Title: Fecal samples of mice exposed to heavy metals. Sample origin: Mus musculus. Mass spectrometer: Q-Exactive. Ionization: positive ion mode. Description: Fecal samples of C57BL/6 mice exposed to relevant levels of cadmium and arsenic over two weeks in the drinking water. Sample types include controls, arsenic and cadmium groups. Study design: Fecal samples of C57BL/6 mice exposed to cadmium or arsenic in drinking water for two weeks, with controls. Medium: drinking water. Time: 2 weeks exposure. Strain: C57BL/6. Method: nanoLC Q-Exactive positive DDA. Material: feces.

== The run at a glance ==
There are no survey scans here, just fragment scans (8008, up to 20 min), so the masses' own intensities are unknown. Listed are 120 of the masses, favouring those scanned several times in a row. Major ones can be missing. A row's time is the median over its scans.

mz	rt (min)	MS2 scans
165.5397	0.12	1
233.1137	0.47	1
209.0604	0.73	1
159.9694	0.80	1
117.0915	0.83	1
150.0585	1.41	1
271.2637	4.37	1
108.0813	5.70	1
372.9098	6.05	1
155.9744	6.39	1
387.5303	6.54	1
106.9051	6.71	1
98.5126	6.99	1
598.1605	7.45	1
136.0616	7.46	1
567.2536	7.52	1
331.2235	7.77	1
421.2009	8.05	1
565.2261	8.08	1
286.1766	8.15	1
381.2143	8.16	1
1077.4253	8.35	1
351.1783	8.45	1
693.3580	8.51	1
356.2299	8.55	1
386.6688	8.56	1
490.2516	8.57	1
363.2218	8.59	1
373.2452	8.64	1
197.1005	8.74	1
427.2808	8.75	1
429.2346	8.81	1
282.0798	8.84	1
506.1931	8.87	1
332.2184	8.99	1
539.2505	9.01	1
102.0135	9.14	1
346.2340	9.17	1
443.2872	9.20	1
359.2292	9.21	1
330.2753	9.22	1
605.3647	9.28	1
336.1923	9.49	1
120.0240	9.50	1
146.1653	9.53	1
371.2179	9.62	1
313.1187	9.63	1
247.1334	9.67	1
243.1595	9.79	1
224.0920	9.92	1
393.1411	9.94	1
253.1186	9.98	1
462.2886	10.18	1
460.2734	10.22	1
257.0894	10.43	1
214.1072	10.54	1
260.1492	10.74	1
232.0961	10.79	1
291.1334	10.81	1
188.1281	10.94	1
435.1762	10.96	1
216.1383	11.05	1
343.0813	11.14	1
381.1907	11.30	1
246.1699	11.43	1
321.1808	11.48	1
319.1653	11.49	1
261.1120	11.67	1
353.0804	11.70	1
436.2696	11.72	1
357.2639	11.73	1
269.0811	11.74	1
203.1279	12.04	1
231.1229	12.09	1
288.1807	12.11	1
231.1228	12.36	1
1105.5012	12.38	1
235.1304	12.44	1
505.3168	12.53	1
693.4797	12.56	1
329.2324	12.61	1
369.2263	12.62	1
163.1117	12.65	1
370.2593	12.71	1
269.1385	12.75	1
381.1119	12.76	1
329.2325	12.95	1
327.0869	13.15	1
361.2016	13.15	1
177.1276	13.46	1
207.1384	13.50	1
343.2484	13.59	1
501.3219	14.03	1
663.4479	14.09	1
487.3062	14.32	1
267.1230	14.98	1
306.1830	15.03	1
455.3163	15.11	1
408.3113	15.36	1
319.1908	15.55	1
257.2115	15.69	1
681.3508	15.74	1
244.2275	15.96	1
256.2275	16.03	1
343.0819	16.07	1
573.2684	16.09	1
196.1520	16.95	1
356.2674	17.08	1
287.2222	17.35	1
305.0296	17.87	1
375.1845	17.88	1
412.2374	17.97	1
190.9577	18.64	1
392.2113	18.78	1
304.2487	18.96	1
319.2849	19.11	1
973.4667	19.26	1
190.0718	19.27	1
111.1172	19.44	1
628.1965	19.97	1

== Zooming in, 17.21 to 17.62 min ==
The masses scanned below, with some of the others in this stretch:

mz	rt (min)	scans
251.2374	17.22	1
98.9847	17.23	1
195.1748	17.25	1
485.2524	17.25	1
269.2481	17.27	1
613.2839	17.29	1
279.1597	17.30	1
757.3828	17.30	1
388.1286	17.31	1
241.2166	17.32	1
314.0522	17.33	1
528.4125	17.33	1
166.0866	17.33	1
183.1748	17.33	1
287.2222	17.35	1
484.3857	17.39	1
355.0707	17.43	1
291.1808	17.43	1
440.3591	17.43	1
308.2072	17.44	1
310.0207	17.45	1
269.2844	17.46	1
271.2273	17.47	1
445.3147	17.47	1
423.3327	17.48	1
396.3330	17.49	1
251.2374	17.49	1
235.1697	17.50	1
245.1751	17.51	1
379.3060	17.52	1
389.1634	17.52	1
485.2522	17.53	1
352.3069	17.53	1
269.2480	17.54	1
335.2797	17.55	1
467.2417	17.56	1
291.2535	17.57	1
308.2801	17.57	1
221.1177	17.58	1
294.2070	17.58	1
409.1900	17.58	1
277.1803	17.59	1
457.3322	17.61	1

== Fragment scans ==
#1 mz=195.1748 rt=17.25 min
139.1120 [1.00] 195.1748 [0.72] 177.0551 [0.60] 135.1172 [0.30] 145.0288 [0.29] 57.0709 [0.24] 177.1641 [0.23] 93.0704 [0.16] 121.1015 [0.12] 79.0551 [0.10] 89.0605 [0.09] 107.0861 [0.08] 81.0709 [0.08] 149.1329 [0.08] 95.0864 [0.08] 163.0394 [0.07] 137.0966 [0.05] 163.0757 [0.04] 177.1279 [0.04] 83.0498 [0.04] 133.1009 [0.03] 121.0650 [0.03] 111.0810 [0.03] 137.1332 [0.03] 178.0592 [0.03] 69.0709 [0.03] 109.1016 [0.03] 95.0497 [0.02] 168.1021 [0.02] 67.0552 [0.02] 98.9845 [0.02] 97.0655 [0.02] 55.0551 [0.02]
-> Ion formula C13H23O+; adduct and structure open.
Annotated peaks: 195.1748 C13H23O+ (precursor); 177.1641 C13H21+ (H2O lost); 149.1329 C11H17+ (C2H6O lost); 139.1120 C9H15O+ (C4H8 lost); 137.0966 C9H13O+ (C4H10 lost); 135.1172 C10H15+ (C3H8O lost); 121.1015 C9H13+ (C4H10O lost); 107.0861 C8H11+ (C5H12O lost); 95.0864 C7H11+; 93.0704 C7H9+; 81.0709 C6H9+; 79.0551 C6H7+; 57.0709 C4H9+

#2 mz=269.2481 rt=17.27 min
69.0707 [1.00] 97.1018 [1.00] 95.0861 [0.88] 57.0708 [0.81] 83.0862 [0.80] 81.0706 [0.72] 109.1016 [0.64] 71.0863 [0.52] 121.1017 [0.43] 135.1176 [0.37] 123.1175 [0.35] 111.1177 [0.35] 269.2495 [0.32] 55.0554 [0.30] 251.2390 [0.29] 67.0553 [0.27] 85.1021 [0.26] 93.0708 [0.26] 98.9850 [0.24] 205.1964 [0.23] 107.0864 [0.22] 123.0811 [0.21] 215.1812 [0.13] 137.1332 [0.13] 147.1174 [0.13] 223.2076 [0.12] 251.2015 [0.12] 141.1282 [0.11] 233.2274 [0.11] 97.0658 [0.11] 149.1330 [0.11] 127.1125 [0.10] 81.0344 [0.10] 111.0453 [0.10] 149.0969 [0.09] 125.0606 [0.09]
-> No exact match. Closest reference: FA 18:1 ([M+H]+ 283.2632), shifted by -14.0157 (-CH2). Ion C17H33O2+, neutral C17H32O2. Reads as one CH2 fewer (demethylated form or lower homolog). The link is tentative.
Annotated peaks: 269.2495 C17H33O2+ (precursor); 251.2390 C17H31O+ (H2O lost); 233.2274 C17H29+ (2 H2O lost); 205.1964 C15H25+; 147.1174 C11H15+; 141.1282 C9H17O+; 137.1332 C10H17+; 135.1176 C10H15+; 127.1125 C8H15O+; 123.1175 C9H15+; 121.1017 C9H13+; 111.1177 C8H15+; 109.1016 C8H13+; 107.0864 C8H11+; 97.1018 C7H13+; 97.0658 C6H9O+; 95.0861 C7H11+; 93.0708 C7H9+; 85.1021 C6H13+; 83.0862 C6H11+; 81.0706 C6H9+; 71.0863 C5H11+; 69.0707 C5H9+; 67.0553 C5H7+; 57.0708 C4H9+; 55.0554 C4H7+

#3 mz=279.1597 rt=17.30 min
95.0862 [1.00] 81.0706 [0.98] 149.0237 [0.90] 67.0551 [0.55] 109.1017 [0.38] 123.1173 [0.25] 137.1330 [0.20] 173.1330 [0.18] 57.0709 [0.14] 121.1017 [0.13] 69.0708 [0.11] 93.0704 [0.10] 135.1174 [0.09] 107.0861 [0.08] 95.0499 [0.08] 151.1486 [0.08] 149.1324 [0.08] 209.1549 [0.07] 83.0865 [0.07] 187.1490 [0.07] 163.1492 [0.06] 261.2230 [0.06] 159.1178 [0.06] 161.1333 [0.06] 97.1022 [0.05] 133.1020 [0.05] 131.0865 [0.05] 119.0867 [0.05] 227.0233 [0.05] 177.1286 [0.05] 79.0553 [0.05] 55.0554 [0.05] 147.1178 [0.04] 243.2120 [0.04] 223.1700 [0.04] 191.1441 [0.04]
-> C16H23O4+; most likely C16H22O4 as [M+H]+. No structure assigned.
Annotated peaks: 223.1700 C14H23O2+ (C2O2 lost); 209.1549 C13H21O2+ (C3H2O2 lost); 191.1441 C13H19O+ (C3H4O3 lost); 187.1490 C14H19+ (C2H4O4 lost); 177.1286 C12H17O+; 173.1330 C13H17+; 163.1492 C12H19+; 161.1333 C12H17+; 159.1178 C12H15+; 151.1486 C11H19+; 149.1324 C11H17+; 149.0237 C8H5O3+; 147.1178 C11H15+; 137.1330 C10H17+; 135.1174 C10H15+; 133.1020 C10H13+; 131.0865 C10H11+; 123.1173 C9H15+; 121.1017 C9H13+; 119.0867 C9H11+; 109.1017 C8H13+; 107.0861 C8H11+; 97.1022 C7H13+; 95.0862 C7H11+; 95.0499 C6H7O+; 93.0704 C7H9+; 83.0865 C6H11+; 81.0706 C6H9+; 79.0553 C6H7+; 69.0708 C5H9+; 67.0551 C5H7+; 57.0709 C4H9+; 55.0554 C4H7+

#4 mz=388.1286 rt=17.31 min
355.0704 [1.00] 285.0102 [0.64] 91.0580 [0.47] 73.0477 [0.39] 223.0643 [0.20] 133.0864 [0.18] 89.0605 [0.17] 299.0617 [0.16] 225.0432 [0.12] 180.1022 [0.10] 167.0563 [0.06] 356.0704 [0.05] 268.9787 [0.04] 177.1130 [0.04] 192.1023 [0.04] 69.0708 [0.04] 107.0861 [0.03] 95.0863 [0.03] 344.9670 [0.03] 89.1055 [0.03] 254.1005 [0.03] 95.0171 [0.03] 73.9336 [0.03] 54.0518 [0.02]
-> Reads as siloxane background ion.

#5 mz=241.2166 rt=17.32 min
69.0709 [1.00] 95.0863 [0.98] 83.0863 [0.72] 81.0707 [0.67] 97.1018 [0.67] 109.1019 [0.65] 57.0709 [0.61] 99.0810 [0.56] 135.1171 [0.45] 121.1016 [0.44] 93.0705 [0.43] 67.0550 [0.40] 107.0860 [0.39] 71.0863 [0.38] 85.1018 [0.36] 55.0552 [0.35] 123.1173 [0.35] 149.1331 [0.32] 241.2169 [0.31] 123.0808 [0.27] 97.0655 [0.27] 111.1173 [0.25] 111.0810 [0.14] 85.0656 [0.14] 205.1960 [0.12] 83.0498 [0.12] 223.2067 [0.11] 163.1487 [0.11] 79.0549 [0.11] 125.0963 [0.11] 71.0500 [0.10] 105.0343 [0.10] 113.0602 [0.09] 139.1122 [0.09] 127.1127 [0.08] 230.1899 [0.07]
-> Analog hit: FA 14:1 | [M+H]+ | delta +14.0157 | +CH2. Ion C15H29O2+, neutral C15H28O2. Reads as one more CH2 (methylated form or homolog).
Annotated peaks: 241.2169 C15H29O2+ (precursor); 223.2067 C15H27O+ (H2O lost); 205.1960 C15H25+ (2 H2O lost); 163.1487 C12H19+; 139.1122 C9H15O+; 127.1127 C8H15O+; 125.0963 C8H13O+; 123.1173 C9H15+; 121.1016 C9H13+; 111.1173 C8H15+; 111.0810 C7H11O+; 109.1019 C8H13+; 107.0860 C8H11+; 99.0810 C6H11O+; 97.1018 C7H13+; 97.0655 C6H9O+; 95.0863 C7H11+; 93.0705 C7H9+; 85.1018 C6H13+; 85.0656 C5H9O+; 83.0863 C6H11+; 83.0498 C5H7O+; 81.0707 C6H9+; 79.0549 C6H7+; 71.0863 C5H11+; 71.0500 C4H7O+; 69.0709 C5H9+; 67.0550 C5H7+; 57.0709 C4H9+; 55.0552 C4H7+

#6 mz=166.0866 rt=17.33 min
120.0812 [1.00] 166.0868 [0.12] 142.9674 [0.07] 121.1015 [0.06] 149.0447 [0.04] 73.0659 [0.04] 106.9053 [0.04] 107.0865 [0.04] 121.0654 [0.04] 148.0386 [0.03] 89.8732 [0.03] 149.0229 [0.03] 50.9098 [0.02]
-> C9H12NO2+; most likely C9H11NO2 as [M+H]+. No structure assigned.
Annotated peaks: 166.0868 C9H12NO2+ (precursor); 120.0812 C8H10N+ (CH2O2 lost); 73.0659 C4H9O+ (C5H3NO lost)

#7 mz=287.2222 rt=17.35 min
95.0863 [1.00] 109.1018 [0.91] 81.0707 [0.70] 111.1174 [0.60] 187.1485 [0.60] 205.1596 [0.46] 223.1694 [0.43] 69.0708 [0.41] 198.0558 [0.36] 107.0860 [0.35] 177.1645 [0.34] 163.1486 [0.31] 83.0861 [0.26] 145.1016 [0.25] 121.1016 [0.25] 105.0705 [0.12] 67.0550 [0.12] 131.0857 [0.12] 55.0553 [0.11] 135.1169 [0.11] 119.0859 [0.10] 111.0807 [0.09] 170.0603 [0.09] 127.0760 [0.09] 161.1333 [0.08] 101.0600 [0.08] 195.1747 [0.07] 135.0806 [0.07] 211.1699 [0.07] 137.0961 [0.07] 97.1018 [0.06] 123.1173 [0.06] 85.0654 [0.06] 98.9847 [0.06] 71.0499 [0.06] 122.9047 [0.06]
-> C16H31O4+; most likely C16H30O4 as [M+H]+. No structure assigned. Likely class: Fatty Acyls.
Annotated peaks: 223.1694 C14H23O2+; 211.1699 C13H23O2+ (C3H8O2 lost); 205.1596 C14H21O+; 195.1747 C13H23O+ (C3H8O3 lost); 187.1485 C14H19+; 177.1645 C13H21+; 145.1016 C11H13+; 137.0961 C9H13O+; 135.1169 C10H15+; 135.0806 C9H11O+; 131.0857 C10H11+; 127.0760 C7H11O2+; 123.1173 C9H15+; 121.1016 C9H13+; 119.0859 C9H11+; 111.1174 C8H15+; 111.0807 C7H11O+; 109.1018 C8H13+; 107.0860 C8H11+; 105.0705 C8H9+; 101.0600 C5H9O2+; 97.1018 C7H13+; 95.0863 C7H11+; 85.0654 C5H9O+; 83.0861 C6H11+; 81.0707 C6H9+; 71.0499 C4H7O+; 69.0708 C5H9+; 67.0550 C5H7+; 55.0553 C4H7+

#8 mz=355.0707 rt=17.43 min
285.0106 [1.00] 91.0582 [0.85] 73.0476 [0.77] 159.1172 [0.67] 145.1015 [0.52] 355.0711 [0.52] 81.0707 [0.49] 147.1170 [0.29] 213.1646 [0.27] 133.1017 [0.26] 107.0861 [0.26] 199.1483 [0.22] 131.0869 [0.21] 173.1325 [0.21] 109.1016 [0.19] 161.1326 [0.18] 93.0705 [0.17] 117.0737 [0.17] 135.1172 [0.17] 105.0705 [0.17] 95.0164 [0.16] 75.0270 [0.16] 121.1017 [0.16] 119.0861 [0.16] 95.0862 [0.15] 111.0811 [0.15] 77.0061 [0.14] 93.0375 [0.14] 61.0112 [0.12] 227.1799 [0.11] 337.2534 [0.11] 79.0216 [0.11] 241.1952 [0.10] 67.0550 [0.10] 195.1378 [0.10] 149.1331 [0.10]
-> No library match. No confident formula. Fragments with one fitting formula: 149.1331 C11H17+, 147.1170 C11H15+, 145.1015 C11H13+, 135.1172 C10H15+, 133.1017 C10H13+, 131.0869 C10H11+, 121.1017 C9H13+, 119.0861 C9H11+, 111.0811 C7H11O+, 109.1016 C8H13+, 107.0861 C8H11+, 105.0705 C8H9+, 95.0862 C7H11+, 93.0705 C7H9+, 81.0707 C6H9+, 67.0550 C5H7+.

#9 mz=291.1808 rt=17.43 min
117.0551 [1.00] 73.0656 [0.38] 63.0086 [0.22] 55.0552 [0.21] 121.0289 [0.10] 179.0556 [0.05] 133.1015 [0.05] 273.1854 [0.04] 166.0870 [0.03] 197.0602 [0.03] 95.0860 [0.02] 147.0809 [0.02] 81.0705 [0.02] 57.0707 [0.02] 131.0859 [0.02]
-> C14H27O6+; most likely C14H26O6 as [M+H]+. No structure assigned.
Annotated peaks: 179.0556 C6H11O6+; 133.1015 C10H13+; 121.0289 C7H5O2+; 117.0551 C5H9O3+; 73.0656 C4H9O+; 63.0086 CH3O3+; 55.0552 C4H7+
Structure candidates for C14H26O6 [M+H]+, most likely first: CC(OC(=O)OC(C)(C)C)C(C)OC(=O)OC(C)(C)C (8%); CC(C)COC(=O)OC(C)C(C)OC(=O)OCC(C)C (4%); butan-2-yl 3-butan-2-yloxycarbonyloxybutan-2-yl carbonate, CCC(C)OC(=O)OC(C)C(C)OC(=O)OC(C)CC (4%); not listed (84%)

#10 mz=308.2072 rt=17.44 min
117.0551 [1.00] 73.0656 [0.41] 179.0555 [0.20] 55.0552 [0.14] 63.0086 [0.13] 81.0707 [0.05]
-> Elutes with scan 9, and together they fit one molecule, C14H26O6, as [M+H]+ there and [M+NH4]+ here. The ion is then C14H30NO6+.
Annotated peaks: 179.0555 C6H11O6+; 117.0551 C5H9O3+; 81.0707 C6H9+; 73.0656 C4H9O+; 63.0086 CH3O3+; 55.0552 C4H7+
Structure candidates for C14H26O6 [M+NH4]+, most likely first: CC(OC(=O)OC(C)(C)C)C(C)OC(=O)OC(C)(C)C (11%); CC(C)(C)OC(=O)OCCCCOC(=O)OC(C)(C)C (in silico) (8%); butan-2-yl 3-butan-2-yloxycarbonyloxybutan-2-yl carbonate, CCC(C)OC(=O)OC(C)C(C)OC(=O)OC(C)CC (4%); not listed (77%)

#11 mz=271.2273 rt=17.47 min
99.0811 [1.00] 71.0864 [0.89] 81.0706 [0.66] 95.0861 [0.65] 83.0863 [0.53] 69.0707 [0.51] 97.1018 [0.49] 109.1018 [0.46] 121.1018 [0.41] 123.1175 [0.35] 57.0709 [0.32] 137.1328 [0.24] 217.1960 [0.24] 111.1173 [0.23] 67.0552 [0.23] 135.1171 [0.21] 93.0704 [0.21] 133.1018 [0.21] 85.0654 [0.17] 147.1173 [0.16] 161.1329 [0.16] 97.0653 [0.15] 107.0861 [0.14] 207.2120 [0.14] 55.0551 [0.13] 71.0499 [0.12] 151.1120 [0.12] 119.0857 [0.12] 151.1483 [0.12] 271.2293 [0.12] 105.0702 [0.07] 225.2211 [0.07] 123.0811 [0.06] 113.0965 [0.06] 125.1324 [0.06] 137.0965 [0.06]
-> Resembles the [M+H]+ spectrum of FA 18:2;O (m/z 297.2424); the precursor differs by -C2H2. Ion C16H31O3+, neutral C16H30O3. Most simply C2H2 fewer, position undetermined. The scaffold is a hypothesis.
Annotated peaks: 271.2293 C16H31O3+ (precursor); 217.1960 C16H25+ (3 H2O lost); 147.1173 C11H15+; 137.1328 C10H17+; 135.1171 C10H15+; 133.1018 C10H13+; 123.1175 C9H15+; 121.1018 C9H13+; 119.0857 C9H11+; 113.0965 C7H13O+; 111.1173 C8H15+; 109.1018 C8H13+; 107.0861 C8H11+; 105.0702 C8H9+; 99.0811 C6H11O+; 97.1018 C7H13+; 97.0653 C6H9O+; 95.0861 C7H11+; 93.0704 C7H9+; 85.0654 C5H9O+; 83.0863 C6H11+; 81.0706 C6H9+; 71.0864 C5H11+; 71.0499 C4H7O+; 69.0707 C5H9+; 67.0552 C5H7+; 57.0709 C4H9+; 55.0551 C4H7+

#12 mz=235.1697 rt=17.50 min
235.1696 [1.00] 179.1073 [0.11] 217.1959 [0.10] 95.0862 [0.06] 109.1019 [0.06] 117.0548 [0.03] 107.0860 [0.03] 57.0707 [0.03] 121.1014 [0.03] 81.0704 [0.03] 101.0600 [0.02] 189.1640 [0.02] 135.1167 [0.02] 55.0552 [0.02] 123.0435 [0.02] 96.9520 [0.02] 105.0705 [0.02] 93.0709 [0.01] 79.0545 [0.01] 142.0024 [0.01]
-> C15H23O2+; most likely C15H22O2 as [M+H]+. No structure assigned.
Annotated peaks: 235.1696 C15H23O2+ (precursor); 189.1640 C14H21+ (CH2O2 lost); 179.1073 C11H15O2+ (C4H8 lost); 135.1167 C10H15+; 121.1014 C9H13+; 109.1019 C8H13+; 107.0860 C8H11+; 105.0705 C8H9+; 101.0600 C5H9O2+; 95.0862 C7H11+; 93.0709 C7H9+; 81.0704 C6H9+; 79.0545 C6H7+; 57.0707 C4H9+; 55.0552 C4H7+
Structure candidates for C15H22O2 [M+H]+, most likely first: 3,5-Ditert-butyl-4-hydroxybenzaldehyde, CC(C)(C)c1cc(C=O)cc(C(C)(C)C)c1O (11%); 3,5-Di-tert-butylsalicylaldehyde, CC(C)(C)c1cc(C=O)c(O)c(C(C)(C)C)c1 (11%); 3,5-Di-tert-butylbenzoic acid, CC(C)(C)c1cc(C(=O)O)cc(C(C)(C)C)c1 (4%); not listed (74%)

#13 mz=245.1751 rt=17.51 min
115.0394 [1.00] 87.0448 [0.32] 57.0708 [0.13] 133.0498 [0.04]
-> C13H25O4+; most likely C13H24O4 as [M+H]+. No structure assigned. Likely class: Fatty Acyls.
Annotated peaks: 133.0498 C5H9O4+; 115.0394 C5H7O3+; 87.0448 C4H7O2+; 57.0708 C4H9+

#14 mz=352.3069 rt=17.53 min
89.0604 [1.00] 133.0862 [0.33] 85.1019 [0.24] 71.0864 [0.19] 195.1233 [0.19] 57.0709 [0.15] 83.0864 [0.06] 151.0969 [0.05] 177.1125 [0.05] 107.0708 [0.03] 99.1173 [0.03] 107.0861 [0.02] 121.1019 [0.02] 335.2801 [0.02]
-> C18H42NO5+; most likely C18H38O5 as [M+NH4]+. No structure assigned. Likely class: Organooxygen compounds.
Annotated peaks: 195.1233 C8H19O5+; 151.0969 C6H15O4+; 85.1019 C6H13+; 83.0864 C6H11+; 71.0864 C5H11+; 57.0709 C4H9+
Structure candidates for C18H38O5 [M+NH4]+, most likely first: 2-[2-[2-(2-decoxyethoxy)ethoxy]ethoxy]ethanol, CCCCCCCCCCOCCOCCOCCOCCO (32%); 2-[2-[2-[2-(8-methylnonoxy)ethoxy]ethoxy]ethoxy]ethanol, CC(C)CCCCCCCOCCOCCOCCOCCO (5%); not listed (63%)

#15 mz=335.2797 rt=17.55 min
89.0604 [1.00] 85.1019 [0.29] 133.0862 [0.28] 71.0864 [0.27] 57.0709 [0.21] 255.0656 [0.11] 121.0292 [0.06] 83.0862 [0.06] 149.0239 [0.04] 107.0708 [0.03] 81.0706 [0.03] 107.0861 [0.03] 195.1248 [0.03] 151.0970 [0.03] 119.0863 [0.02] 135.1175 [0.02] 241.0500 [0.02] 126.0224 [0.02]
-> Comes out with scan 14, and the two masses fit one molecule, C18H38O5, as [M+NH4]+ there and [M+H]+ here. Tentatively 2-[2-[2-(2-decoxyethoxy)ethoxy]ethoxy]ethanol, CCCCCCCCCCOCCOCCOCCOCCO or a related isomer (C18H38O5, [M+H]+). Likely class: Organooxygen compounds.
Annotated peaks: 85.1019 C6H13+; 83.0862 C6H11+; 71.0864 C5H11+; 57.0709 C4H9+

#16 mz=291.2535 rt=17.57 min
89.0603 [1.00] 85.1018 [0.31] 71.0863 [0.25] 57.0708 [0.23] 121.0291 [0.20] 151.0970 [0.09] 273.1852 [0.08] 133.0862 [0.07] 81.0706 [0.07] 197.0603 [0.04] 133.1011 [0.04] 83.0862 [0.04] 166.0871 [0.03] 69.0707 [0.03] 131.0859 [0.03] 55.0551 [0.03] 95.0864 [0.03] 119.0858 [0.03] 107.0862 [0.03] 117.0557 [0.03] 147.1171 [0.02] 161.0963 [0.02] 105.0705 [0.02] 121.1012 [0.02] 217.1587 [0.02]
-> Tentatively 2-[2-(2-decoxyethoxy)ethoxy]ethanol, CCCCCCCCCCOCCOCCOCCO or a related isomer (C16H34O4, [M+H]+). Likely class: Organooxygen compounds.
Annotated peaks: 151.0970 C6H15O4+; 85.1018 C6H13+; 81.0706 C6H9+; 71.0863 C5H11+; 57.0708 C4H9+

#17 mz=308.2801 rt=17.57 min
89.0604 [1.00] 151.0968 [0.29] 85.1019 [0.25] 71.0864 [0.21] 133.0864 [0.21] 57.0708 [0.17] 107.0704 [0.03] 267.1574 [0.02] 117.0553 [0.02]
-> Comes out with scan 16, and together they fit one molecule, C16H34O4, as [M+H]+ there and [M+NH4]+ here. So this ion is probably C16H38NO4+.
Annotated peaks: 151.0968 C6H15O4+; 85.1019 C6H13+; 71.0864 C5H11+; 57.0708 C4H9+
Structure candidates for C16H34O4 [M+NH4]+, most likely first: 2-[2-(2-decoxyethoxy)ethoxy]ethanol, CCCCCCCCCCOCCOCCOCCO (49%); 2-[2-[2-(8-methylnonoxy)ethoxy]ethoxy]ethanol, CC(C)CCCCCCCOCCOCCOCCO (14%); 2-[2-[2-(3-methylnonoxy)ethoxy]ethoxy]ethanol, CCCCCCC(C)CCOCCOCCOCCO (6%); 2-[2-[2-(7-methylnonoxy)ethoxy]ethoxy]ethanol, CCC(C)CCCCCCOCCOCCOCCO (4%); not listed (27%)

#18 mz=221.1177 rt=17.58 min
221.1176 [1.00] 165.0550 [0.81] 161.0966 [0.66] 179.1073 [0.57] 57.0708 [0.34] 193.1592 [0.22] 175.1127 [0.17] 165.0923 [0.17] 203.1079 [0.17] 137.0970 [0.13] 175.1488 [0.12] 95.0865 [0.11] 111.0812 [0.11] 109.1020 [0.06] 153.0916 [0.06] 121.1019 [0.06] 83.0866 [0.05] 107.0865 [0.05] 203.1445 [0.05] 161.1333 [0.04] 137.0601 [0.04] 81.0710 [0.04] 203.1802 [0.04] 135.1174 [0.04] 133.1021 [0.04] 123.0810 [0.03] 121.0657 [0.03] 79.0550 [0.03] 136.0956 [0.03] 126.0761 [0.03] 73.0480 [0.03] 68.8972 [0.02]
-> Ion formula C13H17O3+; adduct and structure open.
Annotated peaks: 221.1176 C13H17O3+ (precursor); 203.1079 C13H15O2+ (H2O lost); 179.1073 C11H15O2+ (C2H2O lost); 175.1127 C12H15O+ (CH2O2 lost); 165.0923 C10H13O2+ (C3H4O lost); 165.0550 C9H9O3+ (C4H8 lost); 161.0966 C11H13O+ (C2H4O2 lost); 153.0916 C9H13O2+ (C4H4O lost); 137.0970 C9H13O+ (C4H4O2 lost); 137.0601 C8H9O2+ (C5H8O lost); 135.1174 C10H15+ (C3H2O3 lost); 133.1021 C10H13+ (C3H4O3 lost); 121.1019 C9H13+; 111.0812 C7H11O+; 109.1020 C8H13+; 107.0865 C8H11+; 95.0865 C7H11+; 83.0866 C6H11+; 81.0710 C6H9+; 57.0708 C4H9+

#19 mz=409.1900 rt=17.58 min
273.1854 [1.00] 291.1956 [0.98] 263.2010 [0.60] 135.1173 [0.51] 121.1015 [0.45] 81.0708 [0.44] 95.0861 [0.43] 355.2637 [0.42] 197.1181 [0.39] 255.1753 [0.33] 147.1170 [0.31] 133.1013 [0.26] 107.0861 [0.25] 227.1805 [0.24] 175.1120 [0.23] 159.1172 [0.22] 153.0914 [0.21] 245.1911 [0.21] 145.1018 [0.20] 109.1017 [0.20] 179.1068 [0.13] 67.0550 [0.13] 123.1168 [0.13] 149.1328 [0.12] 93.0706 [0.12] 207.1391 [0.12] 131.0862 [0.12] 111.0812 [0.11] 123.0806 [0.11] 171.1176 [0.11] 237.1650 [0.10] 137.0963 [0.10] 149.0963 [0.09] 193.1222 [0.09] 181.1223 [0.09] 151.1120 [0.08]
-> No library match. No confident formula. Fragments with one fitting formula: 171.1176 C13H15+, 159.1172 C12H15+, 149.1328 C11H17+, 147.1170 C11H15+, 145.1018 C11H13+, 135.1173 C10H15+, 133.1013 C10H13+, 131.0862 C10H11+, 123.1168 C9H15+, 121.1015 C9H13+, 111.0812 C7H11O+, 109.1017 C8H13+, 107.0861 C8H11+, 95.0861 C7H11+, 93.0706 C7H9+, 81.0708 C6H9+, 67.0550 C5H7+.

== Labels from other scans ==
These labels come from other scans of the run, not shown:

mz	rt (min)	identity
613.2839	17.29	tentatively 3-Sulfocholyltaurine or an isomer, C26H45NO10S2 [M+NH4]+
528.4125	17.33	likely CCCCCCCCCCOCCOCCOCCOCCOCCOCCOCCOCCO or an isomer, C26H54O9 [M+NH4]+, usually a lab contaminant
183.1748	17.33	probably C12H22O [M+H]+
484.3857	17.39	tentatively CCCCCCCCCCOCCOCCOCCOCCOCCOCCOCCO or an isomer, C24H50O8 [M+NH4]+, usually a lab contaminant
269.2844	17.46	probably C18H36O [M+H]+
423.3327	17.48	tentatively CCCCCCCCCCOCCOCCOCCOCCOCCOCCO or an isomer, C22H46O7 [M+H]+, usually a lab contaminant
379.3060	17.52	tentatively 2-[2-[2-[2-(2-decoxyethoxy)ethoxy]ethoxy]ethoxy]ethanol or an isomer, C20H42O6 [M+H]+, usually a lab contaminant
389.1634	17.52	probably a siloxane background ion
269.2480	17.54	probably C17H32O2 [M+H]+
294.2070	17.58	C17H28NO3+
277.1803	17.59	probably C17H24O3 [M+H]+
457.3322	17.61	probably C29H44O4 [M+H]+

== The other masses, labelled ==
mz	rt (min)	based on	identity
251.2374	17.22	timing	probably [M+H-H2O]+ of the molecule that gives 269.2481 (C17H32O2)
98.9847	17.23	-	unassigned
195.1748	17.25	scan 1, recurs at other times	C13H23O+ (perhaps background, or a peak's tail)
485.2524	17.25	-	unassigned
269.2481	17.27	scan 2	probably C17H32O2 [M+H]+
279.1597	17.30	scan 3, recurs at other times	probably C16H22O4 [M+H]+ (perhaps background, or a peak's tail)
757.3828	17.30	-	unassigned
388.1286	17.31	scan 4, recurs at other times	probably a siloxane background ion (perhaps background, or a peak's tail)
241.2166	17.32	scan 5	probably C15H28O2 [M+H]+
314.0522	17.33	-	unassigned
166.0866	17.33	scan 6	probably C9H11NO2 [M+H]+
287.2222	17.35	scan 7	probably C16H30O4 [M+H]+
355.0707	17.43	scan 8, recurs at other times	unassigned (perhaps background, or a peak's tail)
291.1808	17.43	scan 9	probably C14H26O6 [M+H]+
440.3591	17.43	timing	probably [M+NH4]+ of the molecule that gives 423.3327 (tentatively CCCCCCCCCCOCCOCCOCCOCCOCCOCCO or an isomer), usually a lab contaminant
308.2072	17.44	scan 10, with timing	probably [M+NH4]+ of the molecule that gives 291.1808 (C14H26O6)
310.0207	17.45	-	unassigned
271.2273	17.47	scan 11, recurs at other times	probably C16H30O3 [M+H]+ (perhaps background, or a peak's tail)
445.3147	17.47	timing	probably [M+Na]+ of the molecule that gives 423.3327 (tentatively CCCCCCCCCCOCCOCCOCCOCCOCCOCCO or an isomer), usually a lab contaminant
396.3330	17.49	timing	probably [M+NH4]+ of the molecule that gives 379.3060 (C20H42O6), usually a lab contaminant
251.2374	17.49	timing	probably [M+H-H2O]+ of the molecule that gives 269.2480 (C17H32O2)
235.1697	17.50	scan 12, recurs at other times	probably C15H22O2 [M+H]+ (perhaps background, or a peak's tail)
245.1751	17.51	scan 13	probably C13H24O4 [M+H]+
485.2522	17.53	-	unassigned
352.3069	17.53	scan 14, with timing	probably [M+NH4]+ of the molecule that gives 335.2797 (C18H38O5), usually a lab contaminant
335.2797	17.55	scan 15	tentatively 2-[2-[2-(2-decoxyethoxy)ethoxy]ethoxy]ethanol or an isomer, C18H38O5 [M+H]+, usually a lab contaminant
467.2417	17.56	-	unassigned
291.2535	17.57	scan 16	tentatively 2-[2-(2-decoxyethoxy)ethoxy]ethanol or an isomer, C16H34O4 [M+H]+, usually a lab contaminant
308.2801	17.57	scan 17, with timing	probably [M+NH4]+ of the molecule that gives 291.2535 (tentatively 2-[2-(2-decoxyethoxy)ethoxy]ethanol or an isomer), usually a lab contaminant
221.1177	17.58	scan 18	C13H17O3+
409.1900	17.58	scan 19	unassigned

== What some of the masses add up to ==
- At 17.27 min, 2 masses probably come from one molecule, C17H32O2: 269.2481 [M+H]+ and 251.2374 [M+H-H2O]+.
- At 17.43 min, 2 masses probably come from one molecule, C14H26O6: 291.1808 [M+H]+ and 308.2072 [M+NH4]+.
- At 17.48 min, 3 masses probably come from one molecule, tentatively CCCCCCCCCCOCCOCCOCCOCCOCCOCCO or an isomer (C22H46O7), usually a lab contaminant: 423.3327 [M+H]+, 445.3147 [M+Na]+ and 440.3591 [M+NH4]+.
- At 17.52 min, 2 masses probably come from one molecule, tentatively 2-[2-[2-[2-(2-decoxyethoxy)ethoxy]ethoxy]ethoxy]ethanol or an isomer (C20H42O6), usually a lab contaminant: 379.3060 [M+H]+ and 396.3330 [M+NH4]+.
- At 17.54 min, 2 masses probably come from one molecule, C17H32O2: 269.2480 [M+H]+ and 251.2374 [M+H-H2O]+.
- At 17.55 min, 2 masses probably come from one molecule, tentatively 2-[2-[2-(2-decoxyethoxy)ethoxy]ethoxy]ethanol or an isomer (C18H38O5), usually a lab contaminant: 335.2797 [M+H]+ and 352.3069 [M+NH4]+.
- At 17.57 min, 2 masses probably come from one molecule, tentatively 2-[2-(2-decoxyethoxy)ethoxy]ethanol or an isomer (C16H34O4), usually a lab contaminant: 291.2535 [M+H]+ and 308.2801 [M+NH4]+.